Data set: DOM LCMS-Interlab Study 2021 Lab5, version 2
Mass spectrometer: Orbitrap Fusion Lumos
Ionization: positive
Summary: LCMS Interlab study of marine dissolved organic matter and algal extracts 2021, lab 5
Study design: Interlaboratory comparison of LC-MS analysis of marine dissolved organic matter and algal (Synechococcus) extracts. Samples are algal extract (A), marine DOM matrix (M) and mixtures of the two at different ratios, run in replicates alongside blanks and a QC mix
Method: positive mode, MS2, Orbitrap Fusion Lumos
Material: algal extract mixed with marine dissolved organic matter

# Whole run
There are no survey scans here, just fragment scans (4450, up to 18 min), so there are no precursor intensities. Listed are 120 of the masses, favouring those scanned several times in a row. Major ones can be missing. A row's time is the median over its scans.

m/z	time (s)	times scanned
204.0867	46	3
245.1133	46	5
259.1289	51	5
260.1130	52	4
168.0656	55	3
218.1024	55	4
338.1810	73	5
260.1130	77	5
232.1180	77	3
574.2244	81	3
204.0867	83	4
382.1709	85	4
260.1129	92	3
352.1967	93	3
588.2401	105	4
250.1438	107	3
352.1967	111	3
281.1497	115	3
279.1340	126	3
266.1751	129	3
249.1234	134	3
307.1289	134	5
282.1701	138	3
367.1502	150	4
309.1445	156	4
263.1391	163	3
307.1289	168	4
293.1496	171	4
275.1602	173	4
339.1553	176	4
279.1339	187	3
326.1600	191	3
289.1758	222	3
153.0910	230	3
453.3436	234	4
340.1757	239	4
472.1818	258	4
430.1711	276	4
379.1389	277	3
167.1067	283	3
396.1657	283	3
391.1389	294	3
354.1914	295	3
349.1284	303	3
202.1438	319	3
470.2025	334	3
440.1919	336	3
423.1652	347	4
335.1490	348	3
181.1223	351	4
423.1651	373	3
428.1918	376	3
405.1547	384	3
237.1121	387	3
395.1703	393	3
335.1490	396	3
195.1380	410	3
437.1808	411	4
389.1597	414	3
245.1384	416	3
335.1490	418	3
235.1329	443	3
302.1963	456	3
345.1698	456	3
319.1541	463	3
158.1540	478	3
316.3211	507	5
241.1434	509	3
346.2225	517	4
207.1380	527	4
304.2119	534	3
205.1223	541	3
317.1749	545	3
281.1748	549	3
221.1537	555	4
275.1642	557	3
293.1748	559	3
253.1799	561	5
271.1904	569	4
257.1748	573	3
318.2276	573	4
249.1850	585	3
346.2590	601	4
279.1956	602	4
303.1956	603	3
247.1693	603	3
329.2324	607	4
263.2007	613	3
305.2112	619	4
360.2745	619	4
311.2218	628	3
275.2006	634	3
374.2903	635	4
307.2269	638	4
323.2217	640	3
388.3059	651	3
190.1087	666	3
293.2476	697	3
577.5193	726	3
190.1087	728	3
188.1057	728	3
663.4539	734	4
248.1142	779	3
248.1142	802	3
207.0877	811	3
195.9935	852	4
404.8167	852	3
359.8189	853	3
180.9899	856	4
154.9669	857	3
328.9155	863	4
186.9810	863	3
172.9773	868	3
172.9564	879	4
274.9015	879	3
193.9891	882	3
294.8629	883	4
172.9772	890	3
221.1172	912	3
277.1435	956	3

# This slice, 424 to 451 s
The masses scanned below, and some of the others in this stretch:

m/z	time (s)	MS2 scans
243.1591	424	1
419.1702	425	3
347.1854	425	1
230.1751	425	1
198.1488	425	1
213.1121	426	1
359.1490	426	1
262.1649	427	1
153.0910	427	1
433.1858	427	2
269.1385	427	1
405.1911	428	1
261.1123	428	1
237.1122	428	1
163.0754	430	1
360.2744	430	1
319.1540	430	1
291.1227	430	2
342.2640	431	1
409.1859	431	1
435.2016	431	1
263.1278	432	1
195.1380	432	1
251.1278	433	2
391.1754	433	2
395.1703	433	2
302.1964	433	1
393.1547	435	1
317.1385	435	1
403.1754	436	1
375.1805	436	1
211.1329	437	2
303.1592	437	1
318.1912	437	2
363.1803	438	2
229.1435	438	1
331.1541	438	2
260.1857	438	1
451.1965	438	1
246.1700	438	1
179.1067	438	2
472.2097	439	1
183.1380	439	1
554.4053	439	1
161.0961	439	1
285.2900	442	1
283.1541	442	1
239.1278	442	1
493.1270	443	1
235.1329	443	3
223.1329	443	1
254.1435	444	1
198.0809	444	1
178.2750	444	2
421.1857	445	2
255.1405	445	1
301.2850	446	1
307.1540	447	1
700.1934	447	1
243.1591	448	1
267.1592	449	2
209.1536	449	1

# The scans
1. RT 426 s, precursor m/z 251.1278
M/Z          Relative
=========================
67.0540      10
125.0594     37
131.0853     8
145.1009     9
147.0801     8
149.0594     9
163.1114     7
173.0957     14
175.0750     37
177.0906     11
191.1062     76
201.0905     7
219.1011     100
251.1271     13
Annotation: Composition C14H19O4+; not identified further. (p = 1.00).
Fragment ions:
  m/z 67.0540 C5H7+ (C9H12O4 lost)
  m/z 125.0594 C7H9O2+ (C7H10O2 lost)
  m/z 131.0853 C10H11+ (C4H8O4 lost)
  m/z 145.1009 C11H13+ (C3H6O4 lost)
  m/z 147.0801 C10H11O+ (C4H8O3 lost)
  m/z 149.0594 C9H9O2+ (C5H10O2 lost)
  m/z 163.1114 C11H15O+ (C3H4O3 lost)
  m/z 173.0957 C12H13O+ (C2H6O3 lost)
  m/z 175.0750 C11H11O2+ (C3H8O2 lost)
  m/z 177.0906 C11H13O2+ (C3H6O2 lost)
  m/z 191.1062 C12H15O2+ (C2H4O2 lost)
  m/z 201.0905 C13H13O2+
  m/z 219.1011 C13H15O3+ (CH4O lost)
  m/z 251.1271 C14H19O4+ (precursor)

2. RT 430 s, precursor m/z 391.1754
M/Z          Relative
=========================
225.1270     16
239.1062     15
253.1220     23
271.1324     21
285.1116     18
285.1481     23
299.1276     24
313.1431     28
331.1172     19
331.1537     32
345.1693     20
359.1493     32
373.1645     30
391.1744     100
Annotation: C21H27O7+; most likely C21H26O7 as [M+H]+. No structure assigned. (p = 0.89).
Fragment ions:
  m/z 225.1270 C16H17O+ (C5H10O6 lost)
  m/z 239.1062 C16H15O2+ (C5H12O5 lost)
  m/z 253.1220 C17H17O2+ (C4H10O5 lost)
  m/z 271.1324 C17H19O3+ (C4H8O4 lost)
  m/z 285.1116 C17H17O4+ (C4H10O3 lost)
  m/z 285.1481 C18H21O3+ (C3H6O4 lost)
  m/z 299.1276 C18H19O4+ (C3H8O3 lost)
  m/z 313.1431 C19H21O4+ (C2H6O3 lost)
  m/z 331.1172 C18H19O6+ (C3H8O lost)
  m/z 331.1537 C19H23O5+ (C2H4O2 lost)
  m/z 345.1693 C20H25O5+ (CH2O2 lost)
  m/z 373.1645 C21H25O6+ (H2O lost)
  m/z 391.1744 C21H27O7+ (precursor)

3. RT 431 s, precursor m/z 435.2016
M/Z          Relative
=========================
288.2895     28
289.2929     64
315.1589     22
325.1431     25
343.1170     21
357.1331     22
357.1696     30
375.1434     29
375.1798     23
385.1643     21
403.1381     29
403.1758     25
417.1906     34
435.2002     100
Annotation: C23H31O8+; most likely C23H30O8 as [M+H]+. No structure assigned. (p = 0.85).
Fragment ions:
  m/z 315.1589 C19H23O4+ (C4H8O4 lost)
  m/z 325.1431 C20H21O4+
  m/z 357.1331 C20H21O6+
  m/z 357.1696 C21H25O5+ (C2H6O3 lost)
  m/z 375.1434 C20H23O7+ (C3H8O lost)
  m/z 375.1798 C21H27O6+ (C2H4O2 lost)
  m/z 385.1643 C22H25O6+
  m/z 417.1906 C23H29O7+ (H2O lost)
  m/z 435.2002 C23H31O8+ (precursor)

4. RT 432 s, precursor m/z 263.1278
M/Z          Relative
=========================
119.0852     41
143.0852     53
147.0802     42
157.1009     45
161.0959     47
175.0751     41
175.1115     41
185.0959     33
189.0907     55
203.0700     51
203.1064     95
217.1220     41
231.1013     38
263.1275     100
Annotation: Composition C15H19O4+; not identified further. (p = 1.00).
Fragment ions:
  m/z 119.0852 C9H11+ (C6H8O4 lost)
  m/z 143.0852 C11H11+ (C4H8O4 lost)
  m/z 147.0802 C10H11O+ (C5H8O3 lost)
  m/z 157.1009 C12H13+ (C3H6O4 lost)
  m/z 161.0959 C11H13O+ (C4H6O3 lost)
  m/z 175.0751 C11H11O2+ (C4H8O2 lost)
  m/z 175.1115 C12H15O+ (C3H4O3 lost)
  m/z 185.0959 C13H13O+ (C2H6O3 lost)
  m/z 189.0907 C12H13O2+ (C3H6O2 lost)
  m/z 203.0700 C12H11O3+ (C3H8O lost)
  m/z 203.1064 C13H15O2+ (C2H4O2 lost)
  m/z 217.1220 C14H17O2+ (CH2O2 lost)
  m/z 231.1013 C14H15O3+ (CH4O lost)
  m/z 263.1275 C15H19O4+ (precursor)

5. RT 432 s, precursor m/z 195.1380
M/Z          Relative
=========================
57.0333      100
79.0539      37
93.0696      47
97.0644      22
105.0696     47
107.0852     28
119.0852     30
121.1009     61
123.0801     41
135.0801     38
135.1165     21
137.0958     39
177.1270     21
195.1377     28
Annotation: Composition C12H19O2+; not identified further. (p = 1.00).
Fragment ions:
  m/z 57.0333 C3H5O+ (C9H14O lost)
  m/z 79.0539 C6H7+ (C6H12O2 lost)
  m/z 93.0696 C7H9+ (C5H10O2 lost)
  m/z 97.0644 C6H9O+ (C6H10O lost)
  m/z 105.0696 C8H9+ (C4H10O2 lost)
  m/z 107.0852 C8H11+ (C4H8O2 lost)
  m/z 119.0852 C9H11+ (C3H8O2 lost)
  m/z 121.1009 C9H13+ (C3H6O2 lost)
  m/z 123.0801 C8H11O+ (C4H8O lost)
  m/z 135.0801 C9H11O+ (C3H8O lost)
  m/z 135.1165 C10H15+ (C2H4O2 lost)
  m/z 137.0958 C9H13O+ (C3H6O lost)
  m/z 177.1270 C12H17O+ (H2O lost)
  m/z 195.1377 C12H19O2+ (precursor)

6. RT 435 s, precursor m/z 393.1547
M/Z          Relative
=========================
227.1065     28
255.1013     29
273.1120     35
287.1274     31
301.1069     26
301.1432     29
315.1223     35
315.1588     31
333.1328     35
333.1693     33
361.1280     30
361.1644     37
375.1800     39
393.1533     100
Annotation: C20H25O8+; most likely C20H24O8 as [M+H]+. No structure assigned. (p = 0.83).
Fragment ions:
  m/z 227.1065 C15H15O2+ (C5H10O6 lost)
  m/z 255.1013 C16H15O3+ (C4H10O5 lost)
  m/z 273.1120 C16H17O4+ (C4H8O4 lost)
  m/z 287.1274 C17H19O4+ (C3H6O4 lost)
  m/z 301.1069 C17H17O5+ (C3H8O3 lost)
  m/z 301.1432 C18H21O4+ (C2H4O4 lost)
  m/z 315.1223 C18H19O5+ (C2H6O3 lost)
  m/z 315.1588 C19H23O4+ (CH2O4 lost)
  m/z 333.1328 C18H21O6+ (C2H4O2 lost)
  m/z 361.1280 C19H21O7+ (CH4O lost)
  m/z 393.1533 C20H25O8+ (precursor)

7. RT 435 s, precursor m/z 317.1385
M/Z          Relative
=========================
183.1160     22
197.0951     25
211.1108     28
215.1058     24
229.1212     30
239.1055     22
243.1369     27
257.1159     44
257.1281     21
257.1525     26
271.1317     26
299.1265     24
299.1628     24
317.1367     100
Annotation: Composition C18H21O5+; not identified further. (p = 1.00).
Fragment ions:
  m/z 183.1160 C14H15+ (C4H6O5 lost)
  m/z 197.0951 C14H13O+ (C4H8O4 lost)
  m/z 211.1108 C15H15O+ (C3H6O4 lost)
  m/z 215.1058 C14H15O2+ (C4H6O3 lost)
  m/z 229.1212 C15H17O2+ (C3H4O3 lost)
  m/z 239.1055 C16H15O2+ (C2H6O3 lost)
  m/z 243.1369 C16H19O2+ (C2H2O3 lost)
  m/z 257.1159 C16H17O3+ (C2H4O2 lost)
  m/z 271.1317 C17H19O3+ (CH2O2 lost)
  m/z 299.1265 C18H19O4+ (H2O lost)
  m/z 317.1367 C18H21O5+ (precursor)

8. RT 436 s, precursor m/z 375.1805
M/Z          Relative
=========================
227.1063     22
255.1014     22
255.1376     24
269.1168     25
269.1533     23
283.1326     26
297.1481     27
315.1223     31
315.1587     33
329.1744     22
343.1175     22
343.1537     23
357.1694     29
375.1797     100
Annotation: Composition C21H27O6+; not identified further. (p = 1.00).
Fragment ions:
  m/z 227.1063 C15H15O2+ (C6H12O4 lost)
  m/z 255.1014 C16H15O3+ (C5H12O3 lost)
  m/z 255.1376 C17H19O2+ (C4H8O4 lost)
  m/z 269.1168 C17H17O3+ (C4H10O3 lost)
  m/z 269.1533 C18H21O2+ (C3H6O4 lost)
  m/z 283.1326 C18H19O3+ (C3H8O3 lost)
  m/z 297.1481 C19H21O3+ (C2H6O3 lost)
  m/z 315.1223 C18H19O5+ (C3H8O lost)
  m/z 315.1587 C19H23O4+ (C2H4O2 lost)
  m/z 329.1744 C20H25O4+ (CH2O2 lost)
  m/z 343.1537 C20H23O5+ (CH4O lost)
  m/z 357.1694 C21H25O5+ (H2O lost)
  m/z 375.1797 C21H27O6+ (precursor)

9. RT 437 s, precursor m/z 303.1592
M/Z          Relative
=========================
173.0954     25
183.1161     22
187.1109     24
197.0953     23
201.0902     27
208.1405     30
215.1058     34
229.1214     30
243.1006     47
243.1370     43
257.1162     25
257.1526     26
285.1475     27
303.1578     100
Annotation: Composition C18H23O4+; not identified further. (p = 0.99).
Fragment ions:
  m/z 173.0954 C12H13O+ (C6H10O3 lost)
  m/z 183.1161 C14H15+ (C4H8O4 lost)
  m/z 187.1109 C13H15O+ (C5H8O3 lost)
  m/z 197.0953 C14H13O+ (C4H10O3 lost)
  m/z 201.0902 C13H13O2+ (C5H10O2 lost)
  m/z 215.1058 C14H15O2+ (C4H8O2 lost)
  m/z 229.1214 C15H17O2+ (C3H6O2 lost)
  m/z 243.1006 C15H15O3+ (C3H8O lost)
  m/z 243.1370 C16H19O2+ (C2H4O2 lost)
  m/z 257.1162 C16H17O3+ (C2H6O lost)
  m/z 257.1526 C17H21O2+ (CH2O2 lost)
  m/z 285.1475 C18H21O3+ (H2O lost)
  m/z 303.1578 C18H23O4+ (precursor)

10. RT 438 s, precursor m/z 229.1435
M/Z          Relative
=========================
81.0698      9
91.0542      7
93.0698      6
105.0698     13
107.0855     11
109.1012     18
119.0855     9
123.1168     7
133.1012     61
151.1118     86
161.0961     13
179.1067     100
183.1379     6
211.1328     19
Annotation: C12H21O4+; most likely C12H20O4 as [M+H]+. No structure assigned. (p = 0.99).
Fragment ions:
  m/z 81.0698 C6H9+ (C6H12O4 lost)
  m/z 91.0542 C7H7+
  m/z 93.0698 C7H9+ (C5H12O4 lost)
  m/z 105.0698 C8H9+
  m/z 107.0855 C8H11+ (C4H10O4 lost)
  m/z 109.1012 C8H13+ (C4H8O4 lost)
  m/z 119.0855 C9H11+
  m/z 123.1168 C9H15+ (C3H6O4 lost)
  m/z 133.1012 C10H13+
  m/z 151.1118 C10H15O+ (C2H6O3 lost)
  m/z 161.0961 C11H13O+
  m/z 179.1067 C11H15O2+
  m/z 183.1379 C11H19O2+ (CH2O2 lost)
  m/z 211.1328 C12H19O3+ (H2O lost)

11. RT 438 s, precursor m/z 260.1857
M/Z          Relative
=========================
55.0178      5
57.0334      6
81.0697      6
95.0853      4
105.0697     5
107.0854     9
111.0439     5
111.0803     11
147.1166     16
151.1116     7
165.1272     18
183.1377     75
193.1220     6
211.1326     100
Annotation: Composition C13H26NO4+; not identified further. (p = 1.00).
Fragment ions:
  m/z 55.0178 C3H3O+
  m/z 57.0334 C3H5O+
  m/z 81.0697 C6H9+ (C7H17NO4 lost)
  m/z 95.0853 C7H11+ (C6H15NO4 lost)
  m/z 105.0697 C8H9+
  m/z 107.0854 C8H11+
  m/z 111.0439 C6H7O2+
  m/z 111.0803 C7H11O+ (C6H15NO3 lost)
  m/z 147.1166 C11H15+
  m/z 151.1116 C10H15O+
  m/z 165.1272 C11H17O+
  m/z 183.1377 C11H19O2+ (C2H7NO2 lost)
  m/z 193.1220 C12H17O2+
  m/z 211.1326 C12H19O3+

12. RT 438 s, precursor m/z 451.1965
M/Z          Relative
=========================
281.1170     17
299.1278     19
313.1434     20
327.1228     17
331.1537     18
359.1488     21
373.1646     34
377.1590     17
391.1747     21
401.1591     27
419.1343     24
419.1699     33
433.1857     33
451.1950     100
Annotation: Composition C23H31O9+; not identified further. This scan alone may not settle the call. (p = 0.97).
Fragment ions:
  m/z 299.1278 C18H19O4+ (C5H12O5 lost)
  m/z 313.1434 C19H21O4+ (C4H10O5 lost)
  m/z 331.1537 C19H23O5+ (C4H8O4 lost)
  m/z 359.1488 C20H23O6+ (C3H8O3 lost)
  m/z 373.1646 C21H25O6+ (C2H6O3 lost)
  m/z 377.1590 C20H25O7+ (C3H6O2 lost)
  m/z 391.1747 C21H27O7+ (C2H4O2 lost)
  m/z 401.1591 C22H25O7+
  m/z 419.1699 C22H27O8+ (CH4O lost)
  m/z 433.1857 C23H29O8+ (H2O lost)
  m/z 451.1950 C23H31O9+ (precursor)

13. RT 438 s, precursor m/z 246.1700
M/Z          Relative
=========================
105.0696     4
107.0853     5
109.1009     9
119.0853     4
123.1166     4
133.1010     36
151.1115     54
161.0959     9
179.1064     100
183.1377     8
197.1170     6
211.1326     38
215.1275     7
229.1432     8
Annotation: Elutes with scan 10, and the two masses fit one molecule, C12H20O4, as [M+H]+ there and [M+NH4]+ here. The ion is then C12H24NO4+.
Fragment ions:
  m/z 105.0696 C8H9+
  m/z 107.0853 C8H11+
  m/z 109.1009 C8H13+ (C4H11NO4 lost)
  m/z 119.0853 C9H11+
  m/z 133.1010 C10H13+
  m/z 151.1115 C10H15O+
  m/z 161.0959 C11H13O+
  m/z 179.1064 C11H15O2+
  m/z 183.1377 C11H19O2+ (CH5NO2 lost)
  m/z 197.1170 C11H17O3+
  m/z 211.1326 C12H19O3+ (H2O + NH3 lost)
  m/z 215.1275 C11H19O4+ (CH5N lost)
  m/z 229.1432 C12H21O4+ (NH3 lost)

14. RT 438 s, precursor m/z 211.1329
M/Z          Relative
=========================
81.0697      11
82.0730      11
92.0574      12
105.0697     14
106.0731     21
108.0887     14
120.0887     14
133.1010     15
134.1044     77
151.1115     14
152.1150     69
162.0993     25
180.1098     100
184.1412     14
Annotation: C12H19O3+; most likely C12H18O3 as [M+H]+. No structure assigned. Some main peaks are unassigned, so the spectrum may be mixed.

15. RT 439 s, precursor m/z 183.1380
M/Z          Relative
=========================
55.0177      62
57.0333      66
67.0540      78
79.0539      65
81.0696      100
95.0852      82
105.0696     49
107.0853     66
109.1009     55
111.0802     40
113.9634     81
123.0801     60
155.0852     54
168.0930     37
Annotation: C11H19O2+; most likely C11H18O2 as [M+H]+. No structure assigned. (p = 0.74).
Fragment ions:
  m/z 55.0177 C3H3O+ (C8H16O lost)
  m/z 57.0333 C3H5O+ (C8H14O lost)
  m/z 67.0540 C5H7+ (C6H12O2 lost)
  m/z 79.0539 C6H7+ (C5H12O2 lost)
  m/z 81.0696 C6H9+ (C5H10O2 lost)
  m/z 95.0852 C7H11+ (C4H8O2 lost)
  m/z 105.0696 C8H9+
  m/z 107.0853 C8H11+ (C3H8O2 lost)
  m/z 109.1009 C8H13+ (C3H6O2 lost)
  m/z 111.0802 C7H11O+ (C4H8O lost)
  m/z 123.0801 C8H11O+ (C3H8O lost)

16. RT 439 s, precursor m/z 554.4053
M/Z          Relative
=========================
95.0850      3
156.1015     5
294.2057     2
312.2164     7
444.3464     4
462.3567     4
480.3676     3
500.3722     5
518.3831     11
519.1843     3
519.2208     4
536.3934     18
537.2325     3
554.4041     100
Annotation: Ion formula probably C31H56NO7+. (p = 0.64).
Fragment ions:
  m/z 95.0850 C7H11+
  m/z 156.1015 C8H14NO2+
  m/z 294.2057 C17H28NO3+
  m/z 312.2164 C17H30NO4+
  m/z 444.3464 C28H46NO3+
  m/z 462.3567 C28H48NO4+ (C3H8O3 lost)
  m/z 480.3676 C28H50NO5+ (C3H6O2 lost)
  m/z 500.3722 C31H50NO4+ (3 H2O lost)
  m/z 518.3831 C31H52NO5+ (2 H2O lost)
  m/z 536.3934 C31H54NO6+ (H2O lost)
  m/z 554.4041 C31H56NO7+ (precursor)

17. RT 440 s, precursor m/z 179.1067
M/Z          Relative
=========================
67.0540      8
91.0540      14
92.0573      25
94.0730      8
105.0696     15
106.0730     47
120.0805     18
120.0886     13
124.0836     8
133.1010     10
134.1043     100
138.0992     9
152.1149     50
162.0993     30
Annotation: By mass alone: 133.1010 C10H13+, 120.0805 C8H10N+, 105.0696 C8H9+, 91.0540 C7H7+, 67.0540 C5H7+.

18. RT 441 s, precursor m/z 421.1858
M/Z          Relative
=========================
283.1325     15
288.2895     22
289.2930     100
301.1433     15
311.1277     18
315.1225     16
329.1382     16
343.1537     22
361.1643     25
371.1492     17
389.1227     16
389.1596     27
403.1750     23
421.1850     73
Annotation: C22H29O8+; most likely C22H28O8 as [M+H]+. No structure assigned. (p = 0.82).
Fragment ions:
  m/z 283.1325 C18H19O3+ (C4H10O5 lost)
  m/z 301.1433 C18H21O4+ (C4H8O4 lost)
  m/z 311.1277 C19H19O4+
  m/z 315.1225 C18H19O5+ (C4H10O3 lost)
  m/z 329.1382 C19H21O5+ (C3H8O3 lost)
  m/z 343.1537 C20H23O5+ (C2H6O3 lost)
  m/z 361.1643 C20H25O6+ (C2H4O2 lost)
  m/z 371.1492 C21H23O6+
  m/z 389.1596 C21H25O7+ (CH4O lost)
  m/z 403.1750 C22H27O7+ (H2O lost)
  m/z 421.1850 C22H29O8+ (precursor)

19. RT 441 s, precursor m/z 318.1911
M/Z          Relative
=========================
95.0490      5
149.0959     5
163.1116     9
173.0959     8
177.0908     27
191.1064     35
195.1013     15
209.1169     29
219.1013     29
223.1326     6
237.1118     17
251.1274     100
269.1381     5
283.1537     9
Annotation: C15H28NO6+; most likely C15H24O6 as [M+NH4]+. No structure assigned. (p = 0.99).
Fragment ions:
  m/z 95.0490 C6H7O+
  m/z 149.0959 C10H13O+
  m/z 163.1116 C11H15O+
  m/z 173.0959 C12H13O+
  m/z 191.1064 C12H15O2+
  m/z 209.1169 C12H17O3+
  m/z 219.1013 C13H15O3+
  m/z 223.1326 C13H19O3+
  m/z 237.1118 C13H17O4+
  m/z 251.1274 C14H19O4+
  m/z 269.1381 C14H21O5+
  m/z 283.1537 C15H23O5+ (H2O + NH3 lost)

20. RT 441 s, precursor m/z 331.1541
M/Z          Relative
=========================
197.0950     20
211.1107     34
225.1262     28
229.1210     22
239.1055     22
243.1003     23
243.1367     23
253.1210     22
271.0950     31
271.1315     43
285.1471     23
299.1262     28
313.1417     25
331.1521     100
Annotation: Composition C19H23O5+; not identified further. (p = 1.00).
Fragment ions:
  m/z 197.0950 C14H13O+ (C5H10O4 lost)
  m/z 211.1107 C15H15O+ (C4H8O4 lost)
  m/z 225.1262 C16H17O+ (C3H6O4 lost)
  m/z 229.1210 C15H17O2+ (C4H6O3 lost)
  m/z 239.1055 C16H15O2+ (C3H8O3 lost)
  m/z 243.1003 C15H15O3+ (C4H8O2 lost)
  m/z 243.1367 C16H19O2+ (C3H4O3 lost)
  m/z 253.1210 C17H17O2+ (C2H6O3 lost)
  m/z 271.0950 C16H15O4+ (C3H8O lost)
  m/z 271.1315 C17H19O3+ (C2H4O2 lost)
  m/z 285.1471 C18H21O3+ (CH2O2 lost)
  m/z 299.1262 C18H19O4+ (CH4O lost)
  m/z 331.1521 C19H23O5+ (precursor)

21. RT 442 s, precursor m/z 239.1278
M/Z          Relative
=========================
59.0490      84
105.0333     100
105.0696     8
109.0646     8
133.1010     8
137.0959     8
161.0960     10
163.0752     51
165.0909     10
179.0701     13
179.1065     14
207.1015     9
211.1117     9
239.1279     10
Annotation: C13H19O4+; most likely C13H18O4 as [M+H]+. No structure assigned. (p = 0.87). Class: Benzene and substituted derivatives.
Fragment ions:
  m/z 59.0490 C3H7O+ (C10H12O3 lost)
  m/z 105.0333 C7H5O+ (C6H14O3 lost)
  m/z 105.0696 C8H9+ (C5H10O4 lost)
  m/z 109.0646 C7H9O+ (C6H10O3 lost)
  m/z 133.1010 C10H13+ (C3H6O4 lost)
  m/z 137.0959 C9H13O+ (C4H6O3 lost)
  m/z 161.0960 C11H13O+ (C2H6O3 lost)
  m/z 163.0752 C10H11O2+ (C3H8O2 lost)
  m/z 165.0909 C10H13O2+ (C3H6O2 lost)
  m/z 179.0701 C10H11O3+ (C3H8O lost)
  m/z 179.1065 C11H15O2+ (C2H4O2 lost)
  m/z 207.1015 C12H15O3+ (CH4O lost)
  m/z 239.1279 C13H19O4+ (precursor)

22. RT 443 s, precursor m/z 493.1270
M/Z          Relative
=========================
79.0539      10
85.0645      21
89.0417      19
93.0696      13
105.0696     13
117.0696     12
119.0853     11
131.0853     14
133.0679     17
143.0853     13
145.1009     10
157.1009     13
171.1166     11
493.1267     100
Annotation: By mass alone: 171.1166 C13H15+, 157.1009 C12H13+, 145.1009 C11H13+, 143.0853 C11H11+, 131.0853 C10H11+, 119.0853 C9H11+, 117.0696 C9H9+, 105.0696 C8H9+, 93.0696 C7H9+, 85.0645 C5H9O+, 79.0539 C6H7+. Candidate ion formulas, none certain: C22H25N2O9S+, score 0.11.

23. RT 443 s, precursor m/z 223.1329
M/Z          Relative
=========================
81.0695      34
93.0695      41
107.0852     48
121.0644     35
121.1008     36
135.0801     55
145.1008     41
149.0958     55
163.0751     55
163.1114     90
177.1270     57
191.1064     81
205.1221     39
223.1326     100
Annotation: Composition C13H19O3+; not identified further. May be an in-source fragment. (p = 1.00).
Fragment ions:
  m/z 81.0695 C6H9+ (C7H10O3 lost)
  m/z 93.0695 C7H9+ (C6H10O3 lost)
  m/z 107.0852 C8H11+ (C5H8O3 lost)
  m/z 121.0644 C8H9O+ (C5H10O2 lost)
  m/z 121.1008 C9H13+ (C4H6O3 lost)
  m/z 135.0801 C9H11O+ (C4H8O2 lost)
  m/z 145.1008 C11H13+ (C2H6O3 lost)
  m/z 149.0958 C10H13O+ (C3H6O2 lost)
  m/z 163.0751 C10H11O2+ (C3H8O lost)
  m/z 163.1114 C11H15O+ (C2H4O2 lost)
  m/z 177.1270 C12H17O+ (CH2O2 lost)
  m/z 191.1064 C12H15O2+ (CH4O lost)
  m/z 205.1221 C13H17O2+ (H2O lost)
  m/z 223.1326 C13H19O3+ (precursor)

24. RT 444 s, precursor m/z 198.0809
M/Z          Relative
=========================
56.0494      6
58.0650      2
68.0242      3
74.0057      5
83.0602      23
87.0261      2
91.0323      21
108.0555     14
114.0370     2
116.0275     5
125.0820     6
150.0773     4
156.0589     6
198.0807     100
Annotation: Composition C7H12N5S+; not identified further. (p = 1.00). Class: Triazines.
Fragment ions:
  m/z 56.0494 C3H6N+ (C4H6N4S lost)
  m/z 58.0650 C3H8N+ (C4H4N4S lost)
  m/z 74.0057 C2H4NS+ (C5H8N4 lost)
  m/z 83.0602 C4H7N2+ (C3H5N3S lost)
  m/z 87.0261 C4H7S+ (C3H5N5 lost)
  m/z 91.0323 C2H7N2S+ (C5H5N3 lost)
  m/z 108.0555 C5H6N3+ (C2H6N2S lost)
  m/z 114.0370 C5H8NS+ (C2H4N4 lost)
  m/z 116.0275 C3H6N3S+ (C4H6N2 lost)
  m/z 125.0820 C5H9N4+ (C2H3NS lost)
  m/z 150.0773 C6H8N5+ (CH4S lost)
  m/z 156.0589 C6H10N3S+ (CH2N2 lost)
  m/z 198.0807 C7H12N5S+ (precursor)

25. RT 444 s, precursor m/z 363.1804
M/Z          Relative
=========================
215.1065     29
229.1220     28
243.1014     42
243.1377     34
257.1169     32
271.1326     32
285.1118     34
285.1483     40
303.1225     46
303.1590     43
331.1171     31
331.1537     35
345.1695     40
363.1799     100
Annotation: C20H27O6+; most likely C20H26O6 as [M+H]+. No structure assigned. (p = 0.85).
Fragment ions:
  m/z 215.1065 C14H15O2+ (C6H12O4 lost)
  m/z 229.1220 C15H17O2+ (C5H10O4 lost)
  m/z 243.1014 C15H15O3+ (C5H12O3 lost)
  m/z 243.1377 C16H19O2+ (C4H8O4 lost)
  m/z 257.1169 C16H17O3+ (C4H10O3 lost)
  m/z 271.1326 C17H19O3+ (C3H8O3 lost)
  m/z 285.1118 C17H17O4+
  m/z 285.1483 C18H21O3+ (C2H6O3 lost)
  m/z 303.1225 C17H19O5+ (C3H8O lost)
  m/z 303.1590 C18H23O4+ (C2H4O2 lost)
  m/z 331.1537 C19H23O5+ (CH4O lost)
  m/z 345.1695 C20H25O5+ (H2O lost)
  m/z 363.1799 C20H27O6+ (precursor)

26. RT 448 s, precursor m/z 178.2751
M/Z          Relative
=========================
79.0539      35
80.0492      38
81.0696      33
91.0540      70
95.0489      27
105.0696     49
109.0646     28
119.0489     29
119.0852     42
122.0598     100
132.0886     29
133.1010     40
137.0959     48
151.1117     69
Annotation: Unassigned.

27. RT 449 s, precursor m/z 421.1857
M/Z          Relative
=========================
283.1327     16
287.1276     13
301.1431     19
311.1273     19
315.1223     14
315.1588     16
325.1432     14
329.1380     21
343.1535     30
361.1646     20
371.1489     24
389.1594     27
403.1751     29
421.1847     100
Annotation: C22H29O8+; most likely C22H28O8 as [M+H]+. No structure assigned. (p = 0.88).
Fragment ions:
  m/z 283.1327 C18H19O3+ (C4H10O5 lost)
  m/z 287.1276 C17H19O4+ (C5H10O4 lost)
  m/z 301.1431 C18H21O4+ (C4H8O4 lost)
  m/z 311.1273 C19H19O4+
  m/z 315.1223 C18H19O5+ (C4H10O3 lost)
  m/z 315.1588 C19H23O4+ (C3H6O4 lost)
  m/z 325.1432 C20H21O4+
  m/z 329.1380 C19H21O5+ (C3H8O3 lost)
  m/z 343.1535 C20H23O5+ (C2H6O3 lost)
  m/z 361.1646 C20H25O6+ (C2H4O2 lost)
  m/z 371.1489 C21H23O6+
  m/z 389.1594 C21H25O7+ (CH4O lost)
  m/z 403.1751 C22H27O7+ (H2O lost)
  m/z 421.1847 C22H29O8+ (precursor)

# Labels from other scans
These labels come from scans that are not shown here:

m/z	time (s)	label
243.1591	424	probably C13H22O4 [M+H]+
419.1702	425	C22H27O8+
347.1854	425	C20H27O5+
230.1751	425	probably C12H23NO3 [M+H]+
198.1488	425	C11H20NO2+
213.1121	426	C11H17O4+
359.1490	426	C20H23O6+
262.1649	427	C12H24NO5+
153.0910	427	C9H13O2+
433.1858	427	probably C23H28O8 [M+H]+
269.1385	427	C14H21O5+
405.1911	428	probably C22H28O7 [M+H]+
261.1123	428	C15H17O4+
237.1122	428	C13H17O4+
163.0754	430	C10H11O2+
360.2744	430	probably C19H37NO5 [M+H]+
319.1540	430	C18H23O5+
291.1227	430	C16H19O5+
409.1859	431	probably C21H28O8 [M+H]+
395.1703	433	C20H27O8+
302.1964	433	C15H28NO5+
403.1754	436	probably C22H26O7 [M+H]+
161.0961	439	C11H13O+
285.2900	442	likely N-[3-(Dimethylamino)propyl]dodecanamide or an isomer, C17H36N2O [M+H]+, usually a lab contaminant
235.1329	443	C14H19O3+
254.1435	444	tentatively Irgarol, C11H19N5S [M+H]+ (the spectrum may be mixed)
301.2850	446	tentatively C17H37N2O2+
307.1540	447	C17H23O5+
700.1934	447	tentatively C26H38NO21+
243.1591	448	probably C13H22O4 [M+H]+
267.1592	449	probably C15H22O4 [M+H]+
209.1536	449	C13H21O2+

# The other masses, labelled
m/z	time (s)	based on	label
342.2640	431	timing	probably [M+H-H2O]+ of the molecule that gives 360.2744 (C19H37NO5)
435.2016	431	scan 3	probably C23H30O8 [M+H]+
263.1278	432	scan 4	C15H19O4+
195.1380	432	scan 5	C12H19O2+
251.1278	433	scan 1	C14H19O4+
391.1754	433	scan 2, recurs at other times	probably C21H26O7 [M+H]+ (perhaps background, or a peak's tail)
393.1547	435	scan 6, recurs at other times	probably C20H24O8 [M+H]+ (perhaps background, or a peak's tail)
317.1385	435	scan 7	C18H21O5+
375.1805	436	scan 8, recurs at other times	C21H27O6+ (perhaps background, or a peak's tail)
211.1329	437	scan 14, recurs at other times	probably C12H18O3 [M+H]+ (the spectrum may be mixed) (perhaps background, or a peak's tail)
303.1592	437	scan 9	C18H23O4+
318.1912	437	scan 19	probably C15H24O6 [M+NH4]+
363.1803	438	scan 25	probably C20H26O6 [M+H]+
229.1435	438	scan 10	probably C12H20O4 [M+H]+
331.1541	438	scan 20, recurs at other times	C19H23O5+ (perhaps background, or a peak's tail)
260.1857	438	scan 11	C13H26NO4+
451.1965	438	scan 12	probably C23H31O9+
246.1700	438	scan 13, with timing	probably [M+NH4]+ of the molecule that gives 229.1435 (C12H20O4)
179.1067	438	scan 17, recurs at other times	unknown (perhaps background, or a peak's tail)
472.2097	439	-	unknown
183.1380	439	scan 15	probably C11H18O2 [M+H]+
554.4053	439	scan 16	tentatively C31H56NO7+
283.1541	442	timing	probably [M+H-H2O]+ of the molecule that gives 318.1912 (C15H24O6)
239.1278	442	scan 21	probably C13H18O4 [M+H]+
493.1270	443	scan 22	unknown
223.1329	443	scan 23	C13H19O3+
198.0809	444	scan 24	C7H12N5S+
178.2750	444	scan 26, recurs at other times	unknown (perhaps background, or a peak's tail)
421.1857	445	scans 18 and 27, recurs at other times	probably C22H28O8 [M+H]+ (perhaps background, or a peak's tail)
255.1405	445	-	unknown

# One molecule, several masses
- At 430 s, 2 masses probably come from one molecule, C19H37NO5: 360.2744 [M+H]+ and 342.2640 [M+H-H2O]+.
- At 437 s, 2 masses probably come from one molecule, C15H24O6: 318.1912 [M+NH4]+ and 283.1541 [M+H-H2O]+.
- At 438 s, 2 masses probably come from one molecule, C12H20O4: 229.1435 [M+H]+ and 246.1700 [M+NH4]+.